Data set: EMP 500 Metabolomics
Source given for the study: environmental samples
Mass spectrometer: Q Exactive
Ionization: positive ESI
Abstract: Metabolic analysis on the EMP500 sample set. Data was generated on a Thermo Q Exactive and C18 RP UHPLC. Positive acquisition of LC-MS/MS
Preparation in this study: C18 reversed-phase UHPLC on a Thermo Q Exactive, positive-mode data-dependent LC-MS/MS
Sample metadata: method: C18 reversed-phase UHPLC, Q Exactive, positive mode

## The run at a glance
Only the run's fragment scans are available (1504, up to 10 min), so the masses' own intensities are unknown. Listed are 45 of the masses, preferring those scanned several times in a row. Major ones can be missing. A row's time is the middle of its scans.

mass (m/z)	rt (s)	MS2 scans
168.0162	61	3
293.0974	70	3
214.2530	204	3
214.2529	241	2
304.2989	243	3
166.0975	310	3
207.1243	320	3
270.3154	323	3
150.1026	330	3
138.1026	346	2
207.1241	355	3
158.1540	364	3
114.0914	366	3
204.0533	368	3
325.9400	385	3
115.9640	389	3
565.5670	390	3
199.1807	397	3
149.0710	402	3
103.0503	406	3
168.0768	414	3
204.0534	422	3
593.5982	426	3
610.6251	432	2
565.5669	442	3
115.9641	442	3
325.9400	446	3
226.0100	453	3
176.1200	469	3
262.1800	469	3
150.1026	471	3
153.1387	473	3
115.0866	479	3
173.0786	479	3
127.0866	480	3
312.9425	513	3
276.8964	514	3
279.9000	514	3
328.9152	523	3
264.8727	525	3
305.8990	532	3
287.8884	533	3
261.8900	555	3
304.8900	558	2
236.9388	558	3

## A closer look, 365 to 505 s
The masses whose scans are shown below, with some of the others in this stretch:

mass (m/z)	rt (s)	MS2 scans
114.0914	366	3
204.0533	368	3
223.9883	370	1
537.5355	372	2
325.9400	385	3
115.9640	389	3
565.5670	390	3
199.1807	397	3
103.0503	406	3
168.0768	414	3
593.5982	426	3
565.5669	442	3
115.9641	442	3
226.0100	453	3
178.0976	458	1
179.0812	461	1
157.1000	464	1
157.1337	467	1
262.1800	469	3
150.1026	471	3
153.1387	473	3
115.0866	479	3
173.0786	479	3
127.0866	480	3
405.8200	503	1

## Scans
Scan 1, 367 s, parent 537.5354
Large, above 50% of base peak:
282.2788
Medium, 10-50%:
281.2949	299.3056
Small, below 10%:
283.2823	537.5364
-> Tentatively N-[2-(hexadecanoylamino)ethyl]hexadecanamide, CCCCCCCCCCCCCCCC(=O)NCCNC(=O)CCCCCCCCCCCCCCC or a related isomer (C34H68N2O2, [M+H]+). Likely class: Fatty Acyls.
Peaks:
  281.2949 = C18H37N2+
  282.2788 = C18H36NO+
  299.3056 = C18H39N2O+
  537.5364 = C34H69N2O2+ precursor

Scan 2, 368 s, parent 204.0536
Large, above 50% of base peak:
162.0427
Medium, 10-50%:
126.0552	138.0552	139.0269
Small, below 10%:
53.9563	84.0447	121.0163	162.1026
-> Reads as calcium adduct ion (CaC4H12N4O3+).

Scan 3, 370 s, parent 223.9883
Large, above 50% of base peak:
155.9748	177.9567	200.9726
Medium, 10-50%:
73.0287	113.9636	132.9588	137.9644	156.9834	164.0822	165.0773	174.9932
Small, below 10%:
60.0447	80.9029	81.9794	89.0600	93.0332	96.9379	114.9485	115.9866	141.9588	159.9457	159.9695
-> Likely inorganic or metal-containing ion.

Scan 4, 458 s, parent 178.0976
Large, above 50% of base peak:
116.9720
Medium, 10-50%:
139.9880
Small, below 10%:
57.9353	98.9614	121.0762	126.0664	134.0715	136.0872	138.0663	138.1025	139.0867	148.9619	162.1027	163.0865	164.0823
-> The ion is C9H12N3O+. A better scan would help confirm this. Some main peaks are unassigned, so the spectrum may be mixed.

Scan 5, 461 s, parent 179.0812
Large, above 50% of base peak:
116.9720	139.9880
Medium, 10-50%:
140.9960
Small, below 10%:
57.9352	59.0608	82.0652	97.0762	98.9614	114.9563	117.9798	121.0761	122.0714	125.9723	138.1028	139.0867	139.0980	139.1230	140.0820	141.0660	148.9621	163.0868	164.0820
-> No confident match or formula.

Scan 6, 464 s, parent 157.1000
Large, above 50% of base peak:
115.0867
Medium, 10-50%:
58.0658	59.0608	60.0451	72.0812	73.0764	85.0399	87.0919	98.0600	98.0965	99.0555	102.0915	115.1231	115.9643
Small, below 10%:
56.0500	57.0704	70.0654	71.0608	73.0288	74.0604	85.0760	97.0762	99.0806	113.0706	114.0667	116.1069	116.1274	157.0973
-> Ion C7H13N2O2+, likely [M+H]+ of C7H12N2O2; structure open.
Peaks:
  56.0500 = C3H6N+
  57.0704 = C4H9+
  58.0658 = C3H8N+ (loss of C4H5NO2)
  59.0608 = C2H7N2+ (loss of C5H6O2)
  60.0451 = C2H6NO+ (loss of C5H7NO)
  70.0654 = C4H8N+ (loss of C3H5NO2)
  71.0608 = C3H7N2+ (loss of C4H6O2)
  72.0812 = C4H10N+ (loss of C3H3NO2)
  73.0288 = C3H5O2+ (loss of C4H8N2)
  73.0764 = C3H9N2+ (loss of C4H4O2)
  74.0604 = C3H8NO+ (loss of C4H5NO)
  85.0399 = C3H5N2O+ (loss of C4H8O)
  85.0760 = C4H9N2+ (loss of C3H4O2)
  87.0919 = C4H11N2+ (loss of C3H2O2)
  97.0762 = C5H9N2+ (loss of C2H4O2)
  98.0600 = C5H8NO+ (loss of C2H5NO)
  98.0965 = C6H12N+ (loss of CHNO2)
  99.0555 = C4H7N2O+ (loss of C3H6O)
  99.0806 = C6H11O+ (loss of CH2N2O)
  102.0915 = C5H12NO+ (loss of C2HNO)
  113.0706 = C5H9N2O+ (loss of C2H4O)
  115.0867 = C5H11N2O+ (loss of C2H2O)
  157.0973 = C7H13N2O2+ precursor

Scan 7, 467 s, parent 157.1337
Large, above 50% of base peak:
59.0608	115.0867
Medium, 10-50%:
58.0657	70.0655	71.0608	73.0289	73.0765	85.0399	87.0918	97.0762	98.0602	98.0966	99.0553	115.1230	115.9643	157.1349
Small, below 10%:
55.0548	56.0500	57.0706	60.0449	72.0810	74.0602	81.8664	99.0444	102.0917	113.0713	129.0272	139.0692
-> Ion C8H17N2O+, likely [M+H]+ of C8H16N2O; structure open.
Peaks:
  55.0548 = C4H7+
  56.0500 = C3H6N+
  57.0706 = C4H9+
  58.0657 = C3H8N+ (loss of C5H9NO)
  59.0608 = C2H7N2+ (loss of C6H10O)
  60.0449 = C2H6NO+ (loss of C6H11N)
  70.0655 = C4H8N+ (loss of C4H9NO)
  71.0608 = C3H7N2+ (loss of C5H10O)
  72.0810 = C4H10N+ (loss of C4H7NO)
  73.0765 = C3H9N2+ (loss of C5H8O)
  74.0602 = C3H8NO+ (loss of C5H9N)
  85.0399 = C3H5N2O+ (loss of C5H12)
  87.0918 = C4H11N2+ (loss of C4H6O)
  97.0762 = C5H9N2+ (loss of C3H8O)
  98.0602 = C5H8NO+ (loss of C3H9N)
  98.0966 = C6H12N+ (loss of C2H5NO)
  99.0553 = C4H7N2O+ (loss of C4H10)
  102.0917 = C5H12NO+ (loss of C3H5N)
  113.0713 = C5H9N2O+ (loss of C3H8)
  115.0867 = C5H11N2O+ (loss of C3H6)
  115.1230 = C6H15N2+ (loss of C2H2O)
  157.1349 = C8H17N2O+ precursor

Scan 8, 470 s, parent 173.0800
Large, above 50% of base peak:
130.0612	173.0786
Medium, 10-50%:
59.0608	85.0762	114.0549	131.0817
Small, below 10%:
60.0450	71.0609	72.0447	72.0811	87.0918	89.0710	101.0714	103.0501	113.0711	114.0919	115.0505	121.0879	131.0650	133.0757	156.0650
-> By mass alone: 131.0817 C5H11N2O2+, 114.0549 C5H8NO2+, 113.0711 C5H9N2O+.

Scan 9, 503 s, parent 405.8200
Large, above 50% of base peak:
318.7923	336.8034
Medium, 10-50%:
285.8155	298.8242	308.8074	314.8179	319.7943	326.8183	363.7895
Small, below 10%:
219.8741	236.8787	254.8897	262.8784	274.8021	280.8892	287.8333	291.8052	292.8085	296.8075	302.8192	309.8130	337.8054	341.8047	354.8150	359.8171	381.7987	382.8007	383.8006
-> Likely inorganic or metal-containing ion.

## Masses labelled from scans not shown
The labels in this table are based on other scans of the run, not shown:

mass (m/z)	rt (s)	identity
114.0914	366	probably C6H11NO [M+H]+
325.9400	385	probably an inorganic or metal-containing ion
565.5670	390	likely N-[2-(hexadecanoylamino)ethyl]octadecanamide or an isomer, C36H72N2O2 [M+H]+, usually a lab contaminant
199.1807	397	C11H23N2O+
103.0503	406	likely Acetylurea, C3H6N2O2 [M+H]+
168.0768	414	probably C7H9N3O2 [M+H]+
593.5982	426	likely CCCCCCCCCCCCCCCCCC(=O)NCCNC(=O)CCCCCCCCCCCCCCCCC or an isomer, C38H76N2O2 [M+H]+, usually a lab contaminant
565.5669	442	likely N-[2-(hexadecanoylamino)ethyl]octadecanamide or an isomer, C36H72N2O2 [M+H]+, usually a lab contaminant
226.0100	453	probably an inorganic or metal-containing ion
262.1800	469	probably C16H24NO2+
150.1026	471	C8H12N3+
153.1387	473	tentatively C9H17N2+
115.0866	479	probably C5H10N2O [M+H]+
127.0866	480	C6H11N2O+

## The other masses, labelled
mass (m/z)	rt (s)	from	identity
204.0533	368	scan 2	probably a calcium adduct ion
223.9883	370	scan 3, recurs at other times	probably an inorganic or metal-containing ion (perhaps background, or a peak's tail)
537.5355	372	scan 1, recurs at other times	tentatively N-[2-(hexadecanoylamino)ethyl]hexadecanamide or an isomer, C34H68N2O2 [M+H]+, usually a lab contaminant (perhaps background, or a peak's tail)
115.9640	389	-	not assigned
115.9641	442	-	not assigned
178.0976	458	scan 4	probably C9H12N3O+ (the spectrum may be mixed)
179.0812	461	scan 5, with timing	probably [M+Na]+ of the molecule that gives 157.1000 (C7H12N2O2)
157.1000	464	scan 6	probably C7H12N2O2 [M+H]+
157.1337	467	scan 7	probably C8H16N2O [M+H]+
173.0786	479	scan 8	not assigned
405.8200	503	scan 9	probably an inorganic or metal-containing ion

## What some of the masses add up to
- At 464 s, 2 masses probably come from one molecule, C7H12N2O2: 157.1000 [M+H]+ and 179.0812 [M+Na]+.